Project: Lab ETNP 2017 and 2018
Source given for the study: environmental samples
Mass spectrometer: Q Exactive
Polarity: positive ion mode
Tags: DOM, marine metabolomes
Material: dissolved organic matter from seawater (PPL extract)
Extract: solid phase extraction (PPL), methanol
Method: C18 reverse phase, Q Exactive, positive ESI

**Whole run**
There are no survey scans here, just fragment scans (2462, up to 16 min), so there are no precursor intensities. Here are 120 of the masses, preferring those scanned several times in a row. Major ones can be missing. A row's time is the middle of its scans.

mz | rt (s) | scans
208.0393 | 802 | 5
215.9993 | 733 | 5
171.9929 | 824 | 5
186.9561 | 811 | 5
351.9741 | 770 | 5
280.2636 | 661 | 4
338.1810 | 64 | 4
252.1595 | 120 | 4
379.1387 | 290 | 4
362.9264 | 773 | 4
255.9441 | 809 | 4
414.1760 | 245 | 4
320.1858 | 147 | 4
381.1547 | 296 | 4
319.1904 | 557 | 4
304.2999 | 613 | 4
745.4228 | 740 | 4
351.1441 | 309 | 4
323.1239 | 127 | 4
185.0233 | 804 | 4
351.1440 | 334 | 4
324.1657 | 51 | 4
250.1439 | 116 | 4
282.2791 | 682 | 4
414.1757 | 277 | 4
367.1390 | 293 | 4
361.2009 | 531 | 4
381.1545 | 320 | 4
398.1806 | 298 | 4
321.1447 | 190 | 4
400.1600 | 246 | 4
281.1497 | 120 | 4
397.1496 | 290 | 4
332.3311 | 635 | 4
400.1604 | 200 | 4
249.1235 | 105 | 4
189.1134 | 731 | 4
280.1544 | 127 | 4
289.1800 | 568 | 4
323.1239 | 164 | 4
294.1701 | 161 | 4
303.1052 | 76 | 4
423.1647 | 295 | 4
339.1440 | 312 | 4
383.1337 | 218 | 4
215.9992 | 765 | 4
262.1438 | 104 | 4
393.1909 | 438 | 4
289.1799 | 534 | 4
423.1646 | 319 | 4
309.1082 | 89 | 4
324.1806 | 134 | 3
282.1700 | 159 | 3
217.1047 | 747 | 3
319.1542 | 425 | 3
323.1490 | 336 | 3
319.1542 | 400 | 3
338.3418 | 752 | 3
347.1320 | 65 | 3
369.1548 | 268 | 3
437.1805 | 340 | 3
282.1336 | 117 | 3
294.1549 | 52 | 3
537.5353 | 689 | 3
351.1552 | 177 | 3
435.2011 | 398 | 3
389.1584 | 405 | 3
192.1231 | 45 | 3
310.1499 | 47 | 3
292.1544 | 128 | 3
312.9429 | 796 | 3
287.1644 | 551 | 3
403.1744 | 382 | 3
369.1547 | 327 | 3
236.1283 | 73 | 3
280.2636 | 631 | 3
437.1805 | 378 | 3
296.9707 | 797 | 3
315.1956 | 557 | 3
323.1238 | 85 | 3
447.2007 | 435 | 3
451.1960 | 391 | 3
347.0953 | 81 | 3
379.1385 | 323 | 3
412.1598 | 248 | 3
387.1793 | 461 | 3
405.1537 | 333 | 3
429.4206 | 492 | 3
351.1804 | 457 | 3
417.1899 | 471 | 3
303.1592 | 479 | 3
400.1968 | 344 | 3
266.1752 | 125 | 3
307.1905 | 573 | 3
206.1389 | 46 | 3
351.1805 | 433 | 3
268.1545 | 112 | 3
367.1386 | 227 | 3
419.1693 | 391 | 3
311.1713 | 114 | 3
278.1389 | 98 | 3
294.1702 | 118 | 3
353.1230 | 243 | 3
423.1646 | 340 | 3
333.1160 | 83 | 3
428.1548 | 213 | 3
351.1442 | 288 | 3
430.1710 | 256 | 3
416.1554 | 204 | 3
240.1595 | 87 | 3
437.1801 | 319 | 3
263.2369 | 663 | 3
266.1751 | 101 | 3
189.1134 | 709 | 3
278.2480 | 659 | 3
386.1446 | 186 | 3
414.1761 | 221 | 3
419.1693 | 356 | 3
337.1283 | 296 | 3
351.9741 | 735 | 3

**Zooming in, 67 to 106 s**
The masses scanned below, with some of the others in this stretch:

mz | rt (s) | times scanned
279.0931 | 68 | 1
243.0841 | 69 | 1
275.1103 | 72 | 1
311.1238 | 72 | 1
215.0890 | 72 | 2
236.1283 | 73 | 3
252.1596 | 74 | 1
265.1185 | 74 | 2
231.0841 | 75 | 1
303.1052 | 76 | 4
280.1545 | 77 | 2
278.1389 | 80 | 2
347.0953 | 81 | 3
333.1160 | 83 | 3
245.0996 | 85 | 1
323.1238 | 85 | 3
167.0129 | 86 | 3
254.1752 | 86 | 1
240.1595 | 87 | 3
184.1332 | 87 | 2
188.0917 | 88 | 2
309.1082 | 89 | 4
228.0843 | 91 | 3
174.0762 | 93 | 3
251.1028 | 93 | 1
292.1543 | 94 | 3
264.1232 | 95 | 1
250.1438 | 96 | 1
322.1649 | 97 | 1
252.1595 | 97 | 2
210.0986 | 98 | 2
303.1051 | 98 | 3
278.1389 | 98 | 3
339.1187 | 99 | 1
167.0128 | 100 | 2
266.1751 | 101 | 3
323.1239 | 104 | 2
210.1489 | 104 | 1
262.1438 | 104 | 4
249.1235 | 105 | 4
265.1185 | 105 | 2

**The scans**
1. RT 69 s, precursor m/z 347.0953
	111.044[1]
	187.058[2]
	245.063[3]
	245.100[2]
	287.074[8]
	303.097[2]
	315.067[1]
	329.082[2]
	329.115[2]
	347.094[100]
Best ion formula, uncertain: C12H20NaO10+.
Assigned peaks:
347.094 C12H20NaO10+ (precursor)
287.074 C10H16NaO8+ loss of C2H4O2
245.100 C9H18NaO6+
245.063 C8H14NaO7+
187.058 C6H12NaO5+
111.044 C6H7O2+
Structure candidates for C12H20O10 [M+Na]+, most likely first:
O=C1OC(CC(O)CO)(C(O)CO)C(OCC(O)CO)=C1O, p=5%
CC(O)(CC(=O)O)CC(=O)OCC1OC(O)C(O)C(O)C1O, p=4%
O=C1OC(C(O)C(O)(CC(O)CO)CC(O)CO)C(O)=C1O, p=3%
something else, p=88%

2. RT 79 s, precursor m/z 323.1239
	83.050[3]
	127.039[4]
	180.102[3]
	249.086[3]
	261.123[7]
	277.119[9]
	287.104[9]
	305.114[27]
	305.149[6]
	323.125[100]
Composition C15H19N2O6+; not identified further.
Assigned peaks:
323.125 C15H19N2O6+ (precursor)
305.114 C15H17N2O5+ loss of H2O
287.104 C15H15N2O4+ loss of 2 H2O
277.119 C14H17N2O4+ loss of CH2O2
261.123 C14H17N2O3+ loss of CH2O3
180.102 C10H14NO2+
127.039 C6H7O3+
83.050 C5H7O+

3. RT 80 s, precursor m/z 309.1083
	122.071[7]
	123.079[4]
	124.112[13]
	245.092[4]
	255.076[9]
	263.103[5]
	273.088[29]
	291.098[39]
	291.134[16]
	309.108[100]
Ion C14H17N2O6+, likely [M+H]+ of C14H16N2O6; structure open.
Assigned peaks:
309.108 C14H17N2O6+ (precursor)
291.098 C14H15N2O5+ loss of H2O
273.088 C14H13N2O4+ loss of 2 H2O
263.103 C13H15N2O4+ loss of CH2O2
255.076 C14H11N2O3+ loss of 3 H2O
245.092 C13H13N2O3+ loss of CH2O2 + H2O
124.112 C8H14N+

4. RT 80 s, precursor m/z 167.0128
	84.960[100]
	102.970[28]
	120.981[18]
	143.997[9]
Likely inorganic or metal-containing ion.

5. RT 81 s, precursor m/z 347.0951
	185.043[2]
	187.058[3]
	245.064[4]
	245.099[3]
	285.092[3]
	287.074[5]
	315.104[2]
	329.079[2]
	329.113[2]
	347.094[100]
Best ion formula, uncertain: C12H20NaO10+.
Assigned peaks:
347.094 C12H20NaO10+ (precursor)
287.074 C10H16NaO8+ loss of C2H4O2
245.099 C9H18NaO6+
245.064 C8H14NaO7+
187.058 C6H12NaO5+
185.043 C6H10NaO5+

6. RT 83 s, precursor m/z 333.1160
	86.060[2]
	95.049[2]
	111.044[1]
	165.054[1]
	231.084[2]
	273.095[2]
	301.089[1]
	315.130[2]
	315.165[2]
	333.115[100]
Best ion formula, uncertain: C12H22NaO9+. This scan alone may not settle the call.
Assigned peaks:
333.115 C12H22NaO9+ (precursor)
301.089 C11H18NaO8+ loss of CH4O
273.095 C10H18NaO7+ loss of C2H4O2
231.084 C8H16NaO6+
165.054 C9H9O3+
111.044 C6H7O2+
95.049 C6H7O+

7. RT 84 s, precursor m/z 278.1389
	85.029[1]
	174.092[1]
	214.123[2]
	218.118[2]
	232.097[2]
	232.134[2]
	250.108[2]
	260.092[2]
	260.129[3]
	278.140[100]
Composition C15H20NO4+; not identified further.
Assigned peaks:
278.140 C15H20NO4+ (precursor)
260.129 C15H18NO3+ loss of H2O
250.108 C13H16NO4+ loss of C2H4
232.134 C14H18NO2+ loss of CH2O2
232.097 C13H14NO3+ loss of C2H6O
218.118 C13H16NO2+ loss of C2H4O2
214.123 C14H16NO+ loss of CH2O2 + H2O
174.092 C11H12NO+
85.029 C4H5O2+

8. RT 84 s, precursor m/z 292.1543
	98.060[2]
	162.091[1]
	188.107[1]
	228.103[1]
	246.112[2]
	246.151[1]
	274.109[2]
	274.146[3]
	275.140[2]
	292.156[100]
Ion C16H22NO4+, likely [M+H]+ of C16H21NO4; structure open.
Assigned peaks:
292.156 C16H22NO4+ (precursor)
246.112 C14H16NO3+ loss of C2H6O
228.103 C14H14NO2+
188.107 C12H14NO+
162.091 C10H12NO+
98.060 C5H8NO+

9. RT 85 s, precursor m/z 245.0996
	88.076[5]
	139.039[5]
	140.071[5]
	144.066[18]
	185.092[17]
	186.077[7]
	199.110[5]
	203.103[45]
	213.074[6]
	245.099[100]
Best ion formula, uncertain: C9H18NaO6+. This scan alone may not settle the call.

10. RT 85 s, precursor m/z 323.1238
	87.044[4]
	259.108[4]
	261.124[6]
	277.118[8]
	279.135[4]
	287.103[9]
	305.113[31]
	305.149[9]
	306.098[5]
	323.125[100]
Composition C15H19N2O6+; not identified further.
Assigned peaks:
323.125 C15H19N2O6+ (precursor)
306.098 C15H16NO6+ loss of NH3
305.113 C15H17N2O5+ loss of H2O
287.103 C15H15N2O4+ loss of 2 H2O
279.135 C14H19N2O4+ loss of CO2
277.118 C14H17N2O4+ loss of CH2O2
261.124 C14H17N2O3+ loss of CH2O3
259.108 C14H15N2O3+ loss of CH2O2 + H2O
87.044 C4H7O2+

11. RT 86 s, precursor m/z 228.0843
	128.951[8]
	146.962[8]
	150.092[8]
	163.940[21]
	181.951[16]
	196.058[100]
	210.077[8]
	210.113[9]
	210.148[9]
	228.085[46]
Ion C8H15NNaO5+, likely [M+Na]+ of C8H15NO5; structure open.
Assigned peaks:
228.085 C8H15NNaO5+ (precursor)
196.058 C7H11NNaO4+ loss of CH4O

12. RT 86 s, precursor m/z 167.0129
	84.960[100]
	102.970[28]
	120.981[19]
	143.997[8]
Likely inorganic or metal-containing ion.

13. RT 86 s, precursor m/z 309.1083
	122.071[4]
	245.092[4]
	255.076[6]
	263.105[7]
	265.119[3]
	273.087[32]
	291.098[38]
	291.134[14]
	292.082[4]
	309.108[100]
Ion C14H17N2O6+, likely [M+H]+ of C14H16N2O6; structure open.
Assigned peaks:
309.108 C14H17N2O6+ (precursor)
292.082 C14H14NO6+ loss of NH3
291.098 C14H15N2O5+ loss of H2O
273.087 C14H13N2O4+ loss of 2 H2O
265.119 C13H17N2O4+ loss of CO2
255.076 C14H11N2O3+ loss of 3 H2O
245.092 C13H13N2O3+ loss of CH2O2 + H2O

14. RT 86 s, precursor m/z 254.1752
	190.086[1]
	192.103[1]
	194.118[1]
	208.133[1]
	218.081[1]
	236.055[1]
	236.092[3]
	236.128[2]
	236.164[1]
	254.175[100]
Best ion formula, uncertain: C14H24NO3+.

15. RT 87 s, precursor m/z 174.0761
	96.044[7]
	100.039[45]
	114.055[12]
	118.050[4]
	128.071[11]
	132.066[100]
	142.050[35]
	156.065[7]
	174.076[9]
Ion C7H12NO4+, likely [M+H]+ of C7H11NO4; structure open.
Assigned peaks:
174.076 C7H12NO4+ (precursor)
156.065 C7H10NO3+ loss of H2O
142.050 C6H8NO3+ loss of CH4O
132.066 C5H10NO3+ loss of C2H2O
128.071 C6H10NO2+ loss of CH2O2
118.050 C4H8NO3+ loss of C3H4O
114.055 C5H8NO2+ loss of C2H4O2
100.039 C4H6NO2+ loss of C3H6O2
96.044 C5H6NO+ loss of C2H6O3

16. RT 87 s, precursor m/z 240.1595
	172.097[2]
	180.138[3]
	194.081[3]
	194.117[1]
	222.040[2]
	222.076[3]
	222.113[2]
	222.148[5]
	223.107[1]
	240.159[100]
Composition C13H22NO3+; not identified further.
Assigned peaks:
240.159 C13H22NO3+ (precursor)
222.148 C13H20NO2+ loss of H2O
194.117 C11H16NO2+ loss of C2H6O
180.138 C11H18NO+ loss of C2H4O2
172.097 C8H14NO3+ loss of C5H8

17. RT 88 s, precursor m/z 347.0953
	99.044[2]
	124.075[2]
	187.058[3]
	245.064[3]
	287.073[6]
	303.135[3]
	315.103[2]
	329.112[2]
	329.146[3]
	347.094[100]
Best ion formula, uncertain: C12H20NaO10+. This scan alone may not settle the call.

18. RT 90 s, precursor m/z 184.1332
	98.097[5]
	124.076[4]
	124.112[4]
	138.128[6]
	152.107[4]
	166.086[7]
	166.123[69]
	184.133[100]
Ion C10H18NO2+, likely [M+H]+ of C10H17NO2; structure open.
Assigned peaks:
184.133 C10H18NO2+ (precursor)
166.123 C10H16NO+ loss of H2O
152.107 C9H14NO+ loss of CH4O
138.128 C9H16N+ loss of CH2O2
124.112 C8H14N+ loss of C2H4O2
124.076 C7H10NO+ loss of C3H8O
98.097 C6H12N+ loss of C4H6O2

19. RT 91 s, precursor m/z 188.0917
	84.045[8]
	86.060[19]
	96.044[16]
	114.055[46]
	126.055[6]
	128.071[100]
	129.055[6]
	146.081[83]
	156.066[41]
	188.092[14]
Composition C8H14NO4+; not identified further. Class: Organooxygen compounds.
Assigned peaks:
188.092 C8H14NO4+ (precursor)
156.066 C7H10NO3+ loss of CH4O
146.081 C6H12NO3+ loss of C2H2O
129.055 C6H9O3+ loss of C2H5NO
128.071 C6H10NO2+ loss of C2H4O2
126.055 C6H8NO2+ loss of C2H6O2
114.055 C5H8NO2+ loss of C3H6O2
96.044 C5H6NO+ loss of C3H8O3
86.060 C4H8NO+
84.045 C4H6NO+

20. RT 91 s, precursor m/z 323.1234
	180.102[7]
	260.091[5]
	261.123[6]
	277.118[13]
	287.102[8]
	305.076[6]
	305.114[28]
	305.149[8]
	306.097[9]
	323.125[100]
Composition C15H19N2O6+; not identified further.
Assigned peaks:
323.125 C15H19N2O6+ (precursor)
306.097 C15H16NO6+ loss of NH3
305.114 C15H17N2O5+ loss of H2O
287.102 C15H15N2O4+ loss of 2 H2O
277.118 C14H17N2O4+ loss of CH2O2
261.123 C14H17N2O3+ loss of CH2O3
180.102 C10H14NO2+

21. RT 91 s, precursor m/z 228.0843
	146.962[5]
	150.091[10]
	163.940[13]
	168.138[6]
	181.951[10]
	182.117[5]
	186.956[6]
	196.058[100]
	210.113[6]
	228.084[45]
Ion C8H15NNaO5+, likely [M+Na]+ of C8H15NO5; structure open.
Assigned peaks:
228.084 C8H15NNaO5+ (precursor)
196.058 C7H11NNaO4+ loss of CH4O

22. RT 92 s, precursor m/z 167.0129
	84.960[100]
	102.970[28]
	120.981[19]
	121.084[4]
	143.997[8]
Likely inorganic or metal-containing ion.

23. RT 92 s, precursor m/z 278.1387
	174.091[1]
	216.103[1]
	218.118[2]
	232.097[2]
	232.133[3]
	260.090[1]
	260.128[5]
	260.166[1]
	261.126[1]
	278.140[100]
Composition C15H20NO4+; not identified further.
Assigned peaks:
278.140 C15H20NO4+ (precursor)
260.128 C15H18NO3+ loss of H2O
232.133 C14H18NO2+ loss of CH2O2
232.097 C13H14NO3+ loss of C2H6O
218.118 C13H16NO2+ loss of C2H4O2
216.103 C13H14NO2+ loss of C2H6O2
174.091 C11H12NO+

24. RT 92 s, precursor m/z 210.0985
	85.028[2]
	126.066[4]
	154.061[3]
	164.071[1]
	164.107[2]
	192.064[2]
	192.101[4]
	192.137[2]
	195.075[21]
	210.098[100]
Ion C8H12N5O2+, likely [M+H]+ of C8H11N5O2; structure open.
Assigned peaks:
210.098 C8H12N5O2+ (precursor)
195.075 C7H9N5O2+•
154.061 C6H8N3O2+ loss of C2H4N2
126.066 C5H8N3O+ loss of C3H4N2O
85.028 C4H5O2+
Structure candidates for C8H11N5O2 [M+H]+, most likely first:
8-hydroxy-6-imino-1,3,9-trimethylpurin-2-one, Cn1c(=N)c2nc(O)n(C)c2n(C)c1=O, p=8%
2-amino-6-methoxy-7,9-dimethylpurin-8-one, COc1nc(N)nc2c1n(C)c(=O)n2C, p=6%
8-Aminocaffeine, Cn1c(=O)c2c(nc(N)n2C)n(C)c1=O, p=4%
Cn1c(=O)c2c(nc(O)n2C)n(C)c1=N (in silico), p=3%
something else, p=79%

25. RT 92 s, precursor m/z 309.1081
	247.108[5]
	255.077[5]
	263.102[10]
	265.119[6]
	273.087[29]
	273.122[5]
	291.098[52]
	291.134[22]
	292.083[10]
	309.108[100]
Composition C14H17N2O6+; not identified further.
Assigned peaks:
309.108 C14H17N2O6+ (precursor)
292.083 C14H14NO6+ loss of NH3
291.098 C14H15N2O5+ loss of H2O
273.087 C14H13N2O4+ loss of 2 H2O
265.119 C13H17N2O4+ loss of CO2
263.102 C13H15N2O4+ loss of CH2O2
255.077 C14H11N2O3+ loss of 3 H2O
247.108 C13H15N2O3+ loss of CH2O3

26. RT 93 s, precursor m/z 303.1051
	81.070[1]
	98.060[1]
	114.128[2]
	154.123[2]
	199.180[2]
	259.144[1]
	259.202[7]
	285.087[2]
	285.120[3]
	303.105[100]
Low-mass fragments fit 98.060 C5H8NO+, 81.070 C6H9+. No formula scored well. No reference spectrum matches.

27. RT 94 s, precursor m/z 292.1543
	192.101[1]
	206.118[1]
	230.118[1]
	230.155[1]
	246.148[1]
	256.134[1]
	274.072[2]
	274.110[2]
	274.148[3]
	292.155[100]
Composition C16H22NO4+; not identified further.
Assigned peaks:
292.155 C16H22NO4+ (precursor)
256.134 C16H18NO2+ loss of 2 H2O
230.155 C15H20NO+ loss of CH2O3
230.118 C14H16NO2+ loss of C2H6O2
206.118 C12H16NO2+ loss of C4H6O2
192.101 C11H14NO2+

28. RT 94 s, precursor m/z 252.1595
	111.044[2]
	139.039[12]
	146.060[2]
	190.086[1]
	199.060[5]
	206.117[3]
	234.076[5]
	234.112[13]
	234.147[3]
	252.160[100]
Best ion formula, uncertain: C14H22NO3+.

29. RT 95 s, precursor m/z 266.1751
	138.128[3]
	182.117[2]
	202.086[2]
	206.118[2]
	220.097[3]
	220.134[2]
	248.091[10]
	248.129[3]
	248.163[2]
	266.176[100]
Composition C15H24NO3+; not identified further. This scan alone may not settle the call.

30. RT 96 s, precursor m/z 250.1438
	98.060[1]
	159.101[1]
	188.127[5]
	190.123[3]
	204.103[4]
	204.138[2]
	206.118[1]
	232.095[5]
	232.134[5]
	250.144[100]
Best ion formula, uncertain: C14H20NO3+.
Assigned peaks:
250.144 C14H20NO3+ (precursor)
232.134 C14H18NO2+ loss of H2O
206.118 C12H16NO2+ loss of C2H4O
204.138 C13H18NO+ loss of CH2O2
204.103 C12H14NO2+ loss of C2H6O
190.123 C12H16NO+ loss of C2H4O2
98.060 C5H8NO+

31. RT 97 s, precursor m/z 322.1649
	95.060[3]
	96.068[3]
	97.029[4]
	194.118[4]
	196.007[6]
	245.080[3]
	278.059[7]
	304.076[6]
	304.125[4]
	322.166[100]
Composition C17H24NO5+; not identified further. This scan alone may not settle the call.

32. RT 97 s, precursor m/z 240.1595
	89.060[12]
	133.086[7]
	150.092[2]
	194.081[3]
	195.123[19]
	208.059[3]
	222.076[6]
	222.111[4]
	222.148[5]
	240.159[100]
Best ion formula, uncertain: C13H22NO3+. This scan alone may not settle the call.

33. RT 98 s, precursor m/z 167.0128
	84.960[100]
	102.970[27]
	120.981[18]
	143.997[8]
Likely inorganic or metal-containing ion.

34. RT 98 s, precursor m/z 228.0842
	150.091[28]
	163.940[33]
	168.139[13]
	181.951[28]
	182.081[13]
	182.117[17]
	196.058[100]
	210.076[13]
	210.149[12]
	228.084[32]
Ion C8H15NNaO5+, likely [M+Na]+ of C8H15NO5; structure open.

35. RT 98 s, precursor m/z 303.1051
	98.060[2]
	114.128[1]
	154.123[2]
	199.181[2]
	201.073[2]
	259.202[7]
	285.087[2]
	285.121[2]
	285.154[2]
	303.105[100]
Composition C11H20NaO8+; not identified further. This scan alone may not settle the call.

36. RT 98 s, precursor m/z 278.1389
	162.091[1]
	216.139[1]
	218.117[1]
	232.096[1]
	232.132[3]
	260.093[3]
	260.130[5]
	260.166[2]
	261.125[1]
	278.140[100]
Composition C15H20NO4+; not identified further.

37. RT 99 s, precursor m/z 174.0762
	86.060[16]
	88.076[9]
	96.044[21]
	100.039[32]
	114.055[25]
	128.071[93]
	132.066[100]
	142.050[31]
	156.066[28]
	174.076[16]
Ion C7H12NO4+, likely [M+H]+ of C7H11NO4; structure open.
Assigned peaks:
174.076 C7H12NO4+ (precursor)
156.066 C7H10NO3+ loss of H2O
142.050 C6H8NO3+ loss of CH4O
132.066 C5H10NO3+ loss of C2H2O
128.071 C6H10NO2+ loss of CH2O2
114.055 C5H8NO2+ loss of C2H4O2
100.039 C4H6NO2+ loss of C3H6O2
96.044 C5H6NO+ loss of C2H6O3
88.076 C4H10NO+ loss of C3H2O3
86.060 C4H8NO+ loss of C3H4O3

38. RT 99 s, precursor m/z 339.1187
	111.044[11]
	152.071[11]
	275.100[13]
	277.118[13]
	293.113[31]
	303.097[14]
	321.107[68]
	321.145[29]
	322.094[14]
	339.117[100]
Ion C15H19N2O7+, likely [M+H]+ of C15H18N2O7; structure open.
Assigned peaks:
339.117 C15H19N2O7+ (precursor)
303.097 C15H15N2O5+ loss of 2 H2O
293.113 C14H17N2O5+ loss of CH2O2
277.118 C14H17N2O4+ loss of CH2O3
275.100 C11H17NO7+•
152.071 C8H10NO2+
111.044 C6H7O2+

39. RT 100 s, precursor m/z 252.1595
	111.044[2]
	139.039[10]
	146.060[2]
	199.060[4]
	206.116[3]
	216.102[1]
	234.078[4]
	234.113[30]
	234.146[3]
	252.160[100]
Best ion formula, uncertain: C14H22NO3+.

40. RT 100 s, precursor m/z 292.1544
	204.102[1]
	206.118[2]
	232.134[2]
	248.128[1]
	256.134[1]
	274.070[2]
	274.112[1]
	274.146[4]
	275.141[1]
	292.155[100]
Composition C16H22NO4+; not identified further.
Assigned peaks:
292.155 C16H22NO4+ (precursor)
256.134 C16H18NO2+ loss of 2 H2O
248.128 C14H18NO3+ loss of C2H4O
232.134 C14H18NO2+ loss of C2H4O2
206.118 C12H16NO2+ loss of C4H6O2
204.102 C12H14NO2+ loss of C4H8O2

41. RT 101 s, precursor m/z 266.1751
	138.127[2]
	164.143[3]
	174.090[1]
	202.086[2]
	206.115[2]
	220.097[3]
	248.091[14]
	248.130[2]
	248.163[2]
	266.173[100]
Low-mass fragments fit 164.143 C11H18N+, 138.127 C9H16N+. No formula scored well. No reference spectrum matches.

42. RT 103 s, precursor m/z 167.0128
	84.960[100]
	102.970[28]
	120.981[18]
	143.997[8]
Likely inorganic or metal-containing ion.

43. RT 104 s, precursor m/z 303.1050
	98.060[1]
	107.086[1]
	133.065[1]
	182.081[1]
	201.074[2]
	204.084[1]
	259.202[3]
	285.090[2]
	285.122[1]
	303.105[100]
Composition C11H20NaO8+; not identified further. This scan alone may not settle the call.

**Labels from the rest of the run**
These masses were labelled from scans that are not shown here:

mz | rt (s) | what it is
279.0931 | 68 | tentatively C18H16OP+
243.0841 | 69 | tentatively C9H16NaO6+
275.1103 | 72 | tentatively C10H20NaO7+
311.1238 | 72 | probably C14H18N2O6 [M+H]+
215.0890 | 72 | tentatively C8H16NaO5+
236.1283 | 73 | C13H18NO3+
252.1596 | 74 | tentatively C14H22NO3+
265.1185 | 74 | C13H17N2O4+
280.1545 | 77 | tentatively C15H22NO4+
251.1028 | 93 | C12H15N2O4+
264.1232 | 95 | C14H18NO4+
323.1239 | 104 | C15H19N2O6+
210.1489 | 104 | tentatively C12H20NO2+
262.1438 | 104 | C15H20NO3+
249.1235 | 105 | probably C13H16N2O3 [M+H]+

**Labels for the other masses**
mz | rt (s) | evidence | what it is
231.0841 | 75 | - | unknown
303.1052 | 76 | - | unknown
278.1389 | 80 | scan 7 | C15H20NO4+
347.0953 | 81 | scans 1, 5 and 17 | tentatively C12H20NaO10+
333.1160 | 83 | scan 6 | tentatively C12H22NaO9+
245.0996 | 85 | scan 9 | tentatively C9H18NaO6+
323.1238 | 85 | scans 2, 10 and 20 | C15H19N2O6+
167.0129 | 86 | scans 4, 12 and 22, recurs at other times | probably an inorganic or metal-containing ion (perhaps background, or a peak's tail)
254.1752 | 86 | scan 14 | tentatively C14H24NO3+
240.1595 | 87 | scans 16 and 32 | C13H22NO3+
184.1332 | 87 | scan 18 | probably C10H17NO2 [M+H]+
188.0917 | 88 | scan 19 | C8H14NO4+
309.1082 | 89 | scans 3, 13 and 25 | probably C14H16N2O6 [M+H]+
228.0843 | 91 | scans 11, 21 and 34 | probably C8H15NO5 [M+Na]+
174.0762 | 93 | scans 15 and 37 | probably C7H11NO4 [M+H]+
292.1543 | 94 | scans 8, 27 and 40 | probably C16H21NO4 [M+H]+
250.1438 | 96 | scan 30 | tentatively C14H20NO3+
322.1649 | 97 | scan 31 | probably C17H24NO5+
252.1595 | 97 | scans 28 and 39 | tentatively C14H22NO3+
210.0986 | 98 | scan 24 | probably C8H11N5O2 [M+H]+
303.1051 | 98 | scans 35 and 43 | probably C11H20NaO8+
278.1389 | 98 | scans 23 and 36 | C15H20NO4+
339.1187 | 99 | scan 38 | probably C15H18N2O7 [M+H]+
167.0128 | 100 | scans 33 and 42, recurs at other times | probably an inorganic or metal-containing ion (perhaps background, or a peak's tail)
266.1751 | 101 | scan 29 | probably C15H24NO3+
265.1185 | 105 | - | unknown